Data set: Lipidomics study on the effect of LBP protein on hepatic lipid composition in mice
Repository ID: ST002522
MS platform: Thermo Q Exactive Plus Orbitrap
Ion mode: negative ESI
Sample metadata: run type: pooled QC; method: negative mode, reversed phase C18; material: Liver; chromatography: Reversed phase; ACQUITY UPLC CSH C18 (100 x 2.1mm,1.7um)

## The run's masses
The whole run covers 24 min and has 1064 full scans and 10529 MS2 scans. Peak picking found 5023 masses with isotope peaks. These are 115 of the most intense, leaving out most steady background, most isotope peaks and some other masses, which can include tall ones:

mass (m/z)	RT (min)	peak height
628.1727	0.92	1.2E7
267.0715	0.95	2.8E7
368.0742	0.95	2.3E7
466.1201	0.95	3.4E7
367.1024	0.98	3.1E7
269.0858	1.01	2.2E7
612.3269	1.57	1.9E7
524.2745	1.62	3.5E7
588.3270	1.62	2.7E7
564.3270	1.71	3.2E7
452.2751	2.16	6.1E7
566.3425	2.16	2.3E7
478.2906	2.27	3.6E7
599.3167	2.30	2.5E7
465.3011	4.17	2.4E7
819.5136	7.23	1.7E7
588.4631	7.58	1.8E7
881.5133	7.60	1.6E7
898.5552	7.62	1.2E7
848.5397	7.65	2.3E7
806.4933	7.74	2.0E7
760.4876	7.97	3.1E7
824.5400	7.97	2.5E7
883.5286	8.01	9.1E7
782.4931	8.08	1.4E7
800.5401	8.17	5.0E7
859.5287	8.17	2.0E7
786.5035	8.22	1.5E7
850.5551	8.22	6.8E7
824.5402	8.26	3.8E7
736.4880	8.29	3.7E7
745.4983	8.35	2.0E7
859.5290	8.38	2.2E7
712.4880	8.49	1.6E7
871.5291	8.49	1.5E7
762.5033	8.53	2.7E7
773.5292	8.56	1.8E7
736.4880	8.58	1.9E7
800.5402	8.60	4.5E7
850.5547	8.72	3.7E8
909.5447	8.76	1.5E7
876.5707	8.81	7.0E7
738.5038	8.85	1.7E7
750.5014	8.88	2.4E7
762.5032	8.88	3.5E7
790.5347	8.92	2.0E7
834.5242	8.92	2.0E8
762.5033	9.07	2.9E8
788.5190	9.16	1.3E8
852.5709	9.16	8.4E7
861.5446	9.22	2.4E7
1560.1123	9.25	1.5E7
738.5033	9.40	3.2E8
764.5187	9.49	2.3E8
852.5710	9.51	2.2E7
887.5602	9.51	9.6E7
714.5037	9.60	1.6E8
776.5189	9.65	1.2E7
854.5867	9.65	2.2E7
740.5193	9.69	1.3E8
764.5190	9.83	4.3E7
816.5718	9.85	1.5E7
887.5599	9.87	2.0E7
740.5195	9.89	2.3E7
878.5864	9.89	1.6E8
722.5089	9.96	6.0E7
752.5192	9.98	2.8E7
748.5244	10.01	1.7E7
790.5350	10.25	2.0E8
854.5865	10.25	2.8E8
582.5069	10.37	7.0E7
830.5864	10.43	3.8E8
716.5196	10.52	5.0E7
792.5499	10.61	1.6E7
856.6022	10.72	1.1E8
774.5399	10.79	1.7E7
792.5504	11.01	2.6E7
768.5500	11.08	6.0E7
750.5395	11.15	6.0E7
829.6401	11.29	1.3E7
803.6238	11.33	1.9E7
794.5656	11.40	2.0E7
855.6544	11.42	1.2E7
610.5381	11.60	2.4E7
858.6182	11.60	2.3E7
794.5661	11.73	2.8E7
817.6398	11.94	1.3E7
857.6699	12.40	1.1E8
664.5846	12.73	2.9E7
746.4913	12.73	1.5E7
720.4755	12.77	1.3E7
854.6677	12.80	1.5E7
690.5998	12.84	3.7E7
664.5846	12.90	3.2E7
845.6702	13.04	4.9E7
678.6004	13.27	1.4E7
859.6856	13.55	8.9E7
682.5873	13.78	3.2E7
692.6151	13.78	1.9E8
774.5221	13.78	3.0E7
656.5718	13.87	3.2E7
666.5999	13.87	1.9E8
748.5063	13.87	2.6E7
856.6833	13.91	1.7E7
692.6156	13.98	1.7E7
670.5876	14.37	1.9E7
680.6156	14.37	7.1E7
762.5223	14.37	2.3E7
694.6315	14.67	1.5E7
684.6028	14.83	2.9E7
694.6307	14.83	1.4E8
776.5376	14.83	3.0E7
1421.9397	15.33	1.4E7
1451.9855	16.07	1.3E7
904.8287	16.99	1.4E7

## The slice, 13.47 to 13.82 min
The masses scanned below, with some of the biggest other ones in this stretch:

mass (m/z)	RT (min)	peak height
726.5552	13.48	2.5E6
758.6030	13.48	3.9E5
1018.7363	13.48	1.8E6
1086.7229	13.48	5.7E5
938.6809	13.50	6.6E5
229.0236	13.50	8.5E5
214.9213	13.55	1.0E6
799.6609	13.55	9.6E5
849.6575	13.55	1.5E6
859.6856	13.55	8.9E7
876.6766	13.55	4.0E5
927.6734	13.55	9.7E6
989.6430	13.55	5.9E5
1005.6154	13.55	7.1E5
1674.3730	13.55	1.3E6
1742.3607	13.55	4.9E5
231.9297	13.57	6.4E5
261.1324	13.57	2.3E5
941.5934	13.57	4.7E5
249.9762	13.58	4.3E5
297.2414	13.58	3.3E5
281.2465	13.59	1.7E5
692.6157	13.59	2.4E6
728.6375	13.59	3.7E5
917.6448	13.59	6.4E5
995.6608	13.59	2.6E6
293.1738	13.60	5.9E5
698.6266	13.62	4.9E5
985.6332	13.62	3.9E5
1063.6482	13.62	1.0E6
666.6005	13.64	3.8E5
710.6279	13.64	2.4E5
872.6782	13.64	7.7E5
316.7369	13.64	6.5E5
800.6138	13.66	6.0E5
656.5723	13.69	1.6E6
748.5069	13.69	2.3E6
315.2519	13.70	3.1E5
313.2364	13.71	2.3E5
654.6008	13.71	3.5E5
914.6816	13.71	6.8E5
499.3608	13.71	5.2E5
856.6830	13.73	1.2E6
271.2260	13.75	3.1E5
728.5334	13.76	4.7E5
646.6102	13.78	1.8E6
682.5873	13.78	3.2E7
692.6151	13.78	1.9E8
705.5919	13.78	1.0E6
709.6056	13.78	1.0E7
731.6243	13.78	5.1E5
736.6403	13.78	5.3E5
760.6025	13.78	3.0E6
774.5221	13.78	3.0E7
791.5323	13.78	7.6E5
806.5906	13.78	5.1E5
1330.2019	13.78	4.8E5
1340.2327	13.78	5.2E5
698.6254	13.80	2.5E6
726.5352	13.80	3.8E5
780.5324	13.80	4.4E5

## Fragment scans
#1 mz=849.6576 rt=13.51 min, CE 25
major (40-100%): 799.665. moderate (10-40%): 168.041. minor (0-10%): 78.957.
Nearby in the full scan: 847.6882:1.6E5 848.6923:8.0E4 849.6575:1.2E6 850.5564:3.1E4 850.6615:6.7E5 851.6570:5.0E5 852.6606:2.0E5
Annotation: Ion formula probably C47H95ClN2O6P-.

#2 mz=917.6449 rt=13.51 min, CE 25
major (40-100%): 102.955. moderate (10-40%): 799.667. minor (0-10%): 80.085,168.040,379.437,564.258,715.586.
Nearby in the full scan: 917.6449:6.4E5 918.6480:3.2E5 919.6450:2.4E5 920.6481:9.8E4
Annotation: Ion formula probably C48H96ClN2NaO8P-. Another ion of the same compound would help confirm this. Confidence 0.53.
Peaks:
- m/z 102.955 HNaO3P-

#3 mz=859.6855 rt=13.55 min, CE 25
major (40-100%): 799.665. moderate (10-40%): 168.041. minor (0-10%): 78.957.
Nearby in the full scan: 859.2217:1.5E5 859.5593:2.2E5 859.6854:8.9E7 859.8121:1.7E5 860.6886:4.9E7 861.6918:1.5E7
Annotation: Comes out with scan 1, and the two masses fit one molecule, C47H95N2O6P, as [M+Cl]- there and [M+HCOO]- here. The ion is then C48H96N2O8P-.
Peaks:
- m/z 168.041 C4H11NO4P-
- m/z 799.665 C46H92N2O6P- (loss of C2H4O2)

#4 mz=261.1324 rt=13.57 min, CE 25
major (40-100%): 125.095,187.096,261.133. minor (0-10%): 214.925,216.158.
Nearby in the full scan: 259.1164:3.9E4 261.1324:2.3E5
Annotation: Ion formula probably C12H21O6-. Confidence 0.51.
Peaks:
- m/z 187.096 C9H15O4- (loss of C3H6O2)
- m/z 261.133 C12H21O6- (precursor)

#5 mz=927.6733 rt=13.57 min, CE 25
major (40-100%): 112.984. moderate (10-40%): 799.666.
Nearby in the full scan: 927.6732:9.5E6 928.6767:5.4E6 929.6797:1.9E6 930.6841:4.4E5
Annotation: Appears at about the same time as scan 3, and together they fit one molecule, C47H95N2O6P, as [M+HCOO]- there and [M+HCOO+HCOONa]- here. The ion is then C49H97N2NaO10P-.
Peaks:
- m/z 112.984 C2H2NaO4-
- m/z 799.666 C46H92N2O6P-

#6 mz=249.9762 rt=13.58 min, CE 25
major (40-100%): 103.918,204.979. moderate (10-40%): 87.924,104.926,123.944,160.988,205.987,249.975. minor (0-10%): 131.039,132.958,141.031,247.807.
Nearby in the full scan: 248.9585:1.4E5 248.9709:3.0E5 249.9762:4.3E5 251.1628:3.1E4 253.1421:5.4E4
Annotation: Likely inorganic or metal-containing ion. Confidence 0.80.

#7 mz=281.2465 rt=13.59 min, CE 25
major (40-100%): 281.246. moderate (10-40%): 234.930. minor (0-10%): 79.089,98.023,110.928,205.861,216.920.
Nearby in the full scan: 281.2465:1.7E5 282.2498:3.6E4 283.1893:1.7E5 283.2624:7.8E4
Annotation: Ion formula probably C18H33O2-. May be an in-source fragment.

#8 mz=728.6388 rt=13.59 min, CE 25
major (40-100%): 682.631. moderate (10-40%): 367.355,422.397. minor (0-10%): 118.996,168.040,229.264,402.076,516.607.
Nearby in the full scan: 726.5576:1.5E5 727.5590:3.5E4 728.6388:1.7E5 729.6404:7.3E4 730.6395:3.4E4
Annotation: Ion formula probably C43H86NO7-. Confidence 0.84. Class: Sphingolipids.
Peaks:
- m/z 367.355 C24H47O2-
- m/z 422.397 C27H52NO2-
- m/z 682.631 C42H84NO5- (loss of CH2O2)

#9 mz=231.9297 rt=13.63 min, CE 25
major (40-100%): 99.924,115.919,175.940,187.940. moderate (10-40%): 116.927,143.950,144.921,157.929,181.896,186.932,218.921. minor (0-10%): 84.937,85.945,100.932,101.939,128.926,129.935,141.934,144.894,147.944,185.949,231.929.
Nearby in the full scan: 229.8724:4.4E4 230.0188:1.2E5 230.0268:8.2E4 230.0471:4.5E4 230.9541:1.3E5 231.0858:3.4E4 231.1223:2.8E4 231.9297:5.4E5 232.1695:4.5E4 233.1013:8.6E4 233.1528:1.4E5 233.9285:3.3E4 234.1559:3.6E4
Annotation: Likely inorganic or metal-containing ion. Confidence 0.80.

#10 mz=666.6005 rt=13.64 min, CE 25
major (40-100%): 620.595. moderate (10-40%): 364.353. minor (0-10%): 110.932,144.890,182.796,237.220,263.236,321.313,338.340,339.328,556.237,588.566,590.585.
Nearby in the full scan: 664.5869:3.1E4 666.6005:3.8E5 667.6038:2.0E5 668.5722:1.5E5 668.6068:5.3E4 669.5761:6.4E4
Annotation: Ion formula C41H80NO5-; adduct and structure open. Confidence 1.00. Class: Sphingolipids.
Peaks:
- m/z 338.340 C22H44NO-
- m/z 590.585 C39H76NO2- (loss of C2H4O3)
- m/z 620.595 C40H78NO3- (loss of CH2O2)

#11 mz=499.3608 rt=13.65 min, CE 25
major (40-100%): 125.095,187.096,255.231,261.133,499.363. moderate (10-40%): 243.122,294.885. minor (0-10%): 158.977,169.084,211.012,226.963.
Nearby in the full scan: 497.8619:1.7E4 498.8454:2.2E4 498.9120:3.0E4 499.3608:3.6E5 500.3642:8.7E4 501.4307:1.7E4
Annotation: Ion formula C28H51O7-; adduct and structure open. Confidence 1.00. Class: Glycerolipids.
Peaks:
- m/z 125.095 C8H13O-
- m/z 187.096 C9H15O4-
- m/z 243.122 C12H19O5-
- m/z 255.231 C16H31O2-
- m/z 261.133 C12H21O6-
- m/z 499.363 C28H51O7- (precursor)

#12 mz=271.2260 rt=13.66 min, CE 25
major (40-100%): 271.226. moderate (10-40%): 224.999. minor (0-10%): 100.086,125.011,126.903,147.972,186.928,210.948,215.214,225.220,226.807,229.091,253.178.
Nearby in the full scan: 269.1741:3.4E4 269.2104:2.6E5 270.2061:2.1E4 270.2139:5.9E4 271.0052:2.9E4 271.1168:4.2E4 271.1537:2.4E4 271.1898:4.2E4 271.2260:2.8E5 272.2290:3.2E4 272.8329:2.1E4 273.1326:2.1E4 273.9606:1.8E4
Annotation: Ion formula probably C16H31O3-.

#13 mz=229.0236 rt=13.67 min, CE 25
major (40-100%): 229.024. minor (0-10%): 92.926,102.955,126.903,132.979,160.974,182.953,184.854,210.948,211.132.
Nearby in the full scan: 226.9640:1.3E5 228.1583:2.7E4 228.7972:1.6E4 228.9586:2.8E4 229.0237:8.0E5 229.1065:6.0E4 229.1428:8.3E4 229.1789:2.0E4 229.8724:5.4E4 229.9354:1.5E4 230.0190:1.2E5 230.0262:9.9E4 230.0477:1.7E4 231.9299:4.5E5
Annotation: Likely inorganic or metal-containing ion. Confidence 0.80.

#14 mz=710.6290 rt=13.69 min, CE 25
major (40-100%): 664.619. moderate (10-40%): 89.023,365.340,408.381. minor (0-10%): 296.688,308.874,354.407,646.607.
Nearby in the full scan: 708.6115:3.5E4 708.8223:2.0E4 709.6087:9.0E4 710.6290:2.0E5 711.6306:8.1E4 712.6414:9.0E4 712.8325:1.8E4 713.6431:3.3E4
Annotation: Ion formula C43H84NO6-; adduct and structure open. Confidence 0.97. Class: Sphingolipids.
Peaks:
- m/z 354.407 C24H52N-
- m/z 365.340 C24H45O2-
- m/z 408.381 C26H50NO2-
- m/z 664.619 C42H82NO4- (loss of CH2O2)

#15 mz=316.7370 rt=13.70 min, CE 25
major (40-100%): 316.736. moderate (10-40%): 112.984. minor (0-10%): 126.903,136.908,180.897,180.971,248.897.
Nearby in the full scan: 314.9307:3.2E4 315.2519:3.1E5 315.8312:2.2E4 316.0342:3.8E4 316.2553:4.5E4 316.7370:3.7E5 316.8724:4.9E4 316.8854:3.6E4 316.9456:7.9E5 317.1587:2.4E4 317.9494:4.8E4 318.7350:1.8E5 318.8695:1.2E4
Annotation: Likely inorganic or metal-containing ion. Confidence 0.80. The spectrum may be mixed.

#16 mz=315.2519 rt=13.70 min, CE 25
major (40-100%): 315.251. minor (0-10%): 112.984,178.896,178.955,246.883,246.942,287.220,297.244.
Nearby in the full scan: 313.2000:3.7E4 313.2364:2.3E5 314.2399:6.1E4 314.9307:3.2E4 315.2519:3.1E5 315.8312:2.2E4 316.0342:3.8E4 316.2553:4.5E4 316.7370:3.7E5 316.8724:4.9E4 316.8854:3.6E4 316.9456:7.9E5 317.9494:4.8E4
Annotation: Ion formula probably C18H35O4-. A better scan would help confirm this.

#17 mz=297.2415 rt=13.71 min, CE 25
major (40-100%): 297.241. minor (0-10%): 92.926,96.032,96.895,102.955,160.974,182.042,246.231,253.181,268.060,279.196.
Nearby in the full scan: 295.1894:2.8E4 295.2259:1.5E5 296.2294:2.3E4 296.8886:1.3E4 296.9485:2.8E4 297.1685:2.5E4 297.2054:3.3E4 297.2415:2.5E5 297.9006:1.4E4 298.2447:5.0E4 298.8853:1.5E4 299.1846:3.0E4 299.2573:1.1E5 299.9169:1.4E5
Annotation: Ion formula probably C18H33O3-.

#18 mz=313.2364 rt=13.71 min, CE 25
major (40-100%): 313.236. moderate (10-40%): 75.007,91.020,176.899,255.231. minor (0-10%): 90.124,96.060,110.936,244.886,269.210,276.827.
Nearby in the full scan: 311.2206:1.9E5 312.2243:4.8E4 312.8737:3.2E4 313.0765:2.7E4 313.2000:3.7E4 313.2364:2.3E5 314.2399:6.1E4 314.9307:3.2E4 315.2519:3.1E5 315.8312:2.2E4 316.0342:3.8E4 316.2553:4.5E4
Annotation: Ion formula probably C18H33O4-.

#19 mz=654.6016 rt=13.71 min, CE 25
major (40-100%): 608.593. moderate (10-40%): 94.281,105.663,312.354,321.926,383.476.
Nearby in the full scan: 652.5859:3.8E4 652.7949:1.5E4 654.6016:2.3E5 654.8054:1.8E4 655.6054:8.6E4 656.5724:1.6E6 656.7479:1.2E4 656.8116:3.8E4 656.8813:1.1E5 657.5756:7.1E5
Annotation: Ion formula probably C40H80NO5-. Confidence 0.90. Class: Sphingolipids.
Peaks:
- m/z 608.593 C39H78NO3- (loss of CH2O2)

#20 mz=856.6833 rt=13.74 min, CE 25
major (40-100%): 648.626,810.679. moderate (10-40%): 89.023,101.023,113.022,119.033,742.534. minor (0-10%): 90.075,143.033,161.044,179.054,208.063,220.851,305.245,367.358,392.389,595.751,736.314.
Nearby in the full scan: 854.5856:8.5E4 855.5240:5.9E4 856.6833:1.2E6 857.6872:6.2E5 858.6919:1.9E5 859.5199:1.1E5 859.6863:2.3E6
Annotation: Ion formula C49H94NO10-; adduct and structure open. Confidence 0.99.
Peaks:
- m/z 89.023 C3H5O3-
- m/z 119.033 C4H7O4-
- m/z 143.033 C6H7O4-
- m/z 161.044 C6H9O5-
- m/z 179.054 C6H11O6-
- m/z 305.245 C20H33O2-
- m/z 648.626 C42H82NO3-
- m/z 810.679 C48H92NO8- (loss of CH2O2)

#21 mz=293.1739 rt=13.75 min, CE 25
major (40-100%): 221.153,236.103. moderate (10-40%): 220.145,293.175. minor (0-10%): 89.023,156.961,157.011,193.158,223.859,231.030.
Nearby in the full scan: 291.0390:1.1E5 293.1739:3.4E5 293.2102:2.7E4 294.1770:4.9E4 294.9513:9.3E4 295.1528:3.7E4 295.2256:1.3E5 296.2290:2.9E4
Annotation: Ion formula C17H25O4-; adduct and structure open. Confidence 1.00.
Peaks:
- m/z 89.023 C3H5O3-
- m/z 220.145 C14H20O2-•
- m/z 221.153 C14H21O2- (loss of C3H4O2)
- m/z 236.103 C13H16O4-•
- m/z 293.175 C17H25O4- (precursor)

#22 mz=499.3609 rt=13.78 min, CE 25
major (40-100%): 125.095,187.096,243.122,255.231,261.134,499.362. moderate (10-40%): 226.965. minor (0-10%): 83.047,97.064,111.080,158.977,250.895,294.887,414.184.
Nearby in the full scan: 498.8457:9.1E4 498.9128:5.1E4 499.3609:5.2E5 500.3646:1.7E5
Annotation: Ion formula C28H51O7-; adduct and structure open. Confidence 1.00. Class: Glycerolipids.
Peaks:
- m/z 97.064 C6H9O-
- m/z 111.080 C7H11O-
- m/z 125.095 C8H13O-
- m/z 187.096 C9H15O4-
- m/z 243.122 C12H19O5-
- m/z 255.231 C16H31O2-
- m/z 499.362 C28H51O7- (precursor)

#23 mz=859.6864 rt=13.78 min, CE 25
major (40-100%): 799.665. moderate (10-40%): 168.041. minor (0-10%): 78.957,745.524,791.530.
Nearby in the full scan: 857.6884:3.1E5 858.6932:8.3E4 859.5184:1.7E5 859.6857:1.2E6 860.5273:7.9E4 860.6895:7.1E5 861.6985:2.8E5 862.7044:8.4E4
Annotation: This mass peaks at the same time as that of scan 1, and the two masses fit one molecule, C47H95N2O6P, as [M+Cl]- there and [M+HCOO]- here. Lipid: SM 42:1;O2 (C47H95N2O6P, [M+HCOO]-).
Peaks:
- m/z 168.041 C4H11NO4P-
- m/z 799.665 C46H92N2O6P- (loss of C2H4O2)

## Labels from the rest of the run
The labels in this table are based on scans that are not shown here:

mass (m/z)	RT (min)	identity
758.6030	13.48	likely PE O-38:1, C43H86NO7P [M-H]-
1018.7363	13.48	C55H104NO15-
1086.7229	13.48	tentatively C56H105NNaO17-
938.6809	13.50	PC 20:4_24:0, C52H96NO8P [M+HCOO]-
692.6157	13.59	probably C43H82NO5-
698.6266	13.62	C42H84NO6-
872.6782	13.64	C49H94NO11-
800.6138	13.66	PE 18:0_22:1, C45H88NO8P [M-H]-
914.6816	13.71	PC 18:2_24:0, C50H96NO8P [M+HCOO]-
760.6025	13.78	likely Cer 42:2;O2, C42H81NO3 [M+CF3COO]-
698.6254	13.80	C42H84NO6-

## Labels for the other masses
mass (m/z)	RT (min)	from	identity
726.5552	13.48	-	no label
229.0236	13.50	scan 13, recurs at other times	probably an inorganic or metal-containing ion (perhaps background, or a peak's tail)
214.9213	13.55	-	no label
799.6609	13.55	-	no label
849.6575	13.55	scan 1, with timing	probably [M+Cl]- of the molecule that gives 859.6856 (SM 42:1;O2)
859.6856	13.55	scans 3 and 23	SM 42:1;O2, C47H95N2O6P [M+HCOO]-
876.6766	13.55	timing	probably [M+NO3]- of the molecule that gives 859.6856 (SM 42:1;O2)
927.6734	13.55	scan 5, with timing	probably [M+HCOO+HCOONa]- of the molecule that gives 859.6856 (SM 42:1;O2)
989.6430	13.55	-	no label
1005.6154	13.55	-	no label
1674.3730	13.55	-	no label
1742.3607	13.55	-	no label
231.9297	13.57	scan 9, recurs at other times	probably an inorganic or metal-containing ion (perhaps background, or a peak's tail)
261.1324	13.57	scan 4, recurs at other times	tentatively C12H21O6- (perhaps background, or a peak's tail)
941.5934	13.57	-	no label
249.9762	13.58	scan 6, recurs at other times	probably an inorganic or metal-containing ion (perhaps background, or a peak's tail)
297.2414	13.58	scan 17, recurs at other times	tentatively C18H33O3- (perhaps background, or a peak's tail)
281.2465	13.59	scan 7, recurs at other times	tentatively C18H33O2- (perhaps background, or a peak's tail)
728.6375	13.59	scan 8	tentatively C43H86NO7-
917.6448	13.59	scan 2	tentatively C48H96ClN2NaO8P-
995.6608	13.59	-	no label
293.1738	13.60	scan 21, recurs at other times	C17H25O4- (perhaps background, or a peak's tail)
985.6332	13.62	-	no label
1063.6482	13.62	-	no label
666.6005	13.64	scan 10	C41H80NO5-
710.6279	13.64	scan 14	C43H84NO6-
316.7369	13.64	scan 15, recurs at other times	probably an inorganic or metal-containing ion (perhaps background, or a peak's tail)
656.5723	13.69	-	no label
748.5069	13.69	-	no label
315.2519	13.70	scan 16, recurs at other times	tentatively C18H35O4- (perhaps background, or a peak's tail)
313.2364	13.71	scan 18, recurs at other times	tentatively C18H33O4- (perhaps background, or a peak's tail)
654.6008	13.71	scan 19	tentatively C40H80NO5-
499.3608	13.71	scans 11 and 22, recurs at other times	C28H51O7- (perhaps background, or a peak's tail)
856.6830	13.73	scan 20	C49H94NO10-
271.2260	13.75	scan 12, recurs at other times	tentatively C16H31O3- (perhaps background, or a peak's tail)
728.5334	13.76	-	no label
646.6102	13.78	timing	probably [M-H]- of the molecule that gives 760.6025 (likely Cer 42:2;O2)
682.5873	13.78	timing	probably [M+Cl]- of the molecule that gives 760.6025 (likely Cer 42:2;O2)
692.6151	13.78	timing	probably [M+HCOO]- of the molecule that gives 760.6025 (likely Cer 42:2;O2)
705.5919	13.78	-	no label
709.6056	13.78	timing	probably [M+NO3]- of the molecule that gives 760.6025 (likely Cer 42:2;O2)
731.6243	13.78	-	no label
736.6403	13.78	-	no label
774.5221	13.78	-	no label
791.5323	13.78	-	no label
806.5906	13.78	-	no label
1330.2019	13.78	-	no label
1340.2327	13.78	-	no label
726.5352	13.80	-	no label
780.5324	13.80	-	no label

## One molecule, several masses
- At 13.55 min, 4 masses probably come from one molecule, SM 42:1;O2 (C47H95N2O6P): 859.6856 [M+HCOO]-, 849.6575 [M+Cl]-, 876.6766 [M+NO3]- and 927.6734 [M+HCOO+HCOONa]-.
- At 13.78 min, 5 masses probably come from one molecule, likely Cer 42:2;O2 (C42H81NO3): 760.6025 [M+CF3COO]-, 646.6102 [M-H]-, 692.6151 [M+HCOO]-, 682.5873 [M+Cl]- and 709.6056 [M+NO3]-.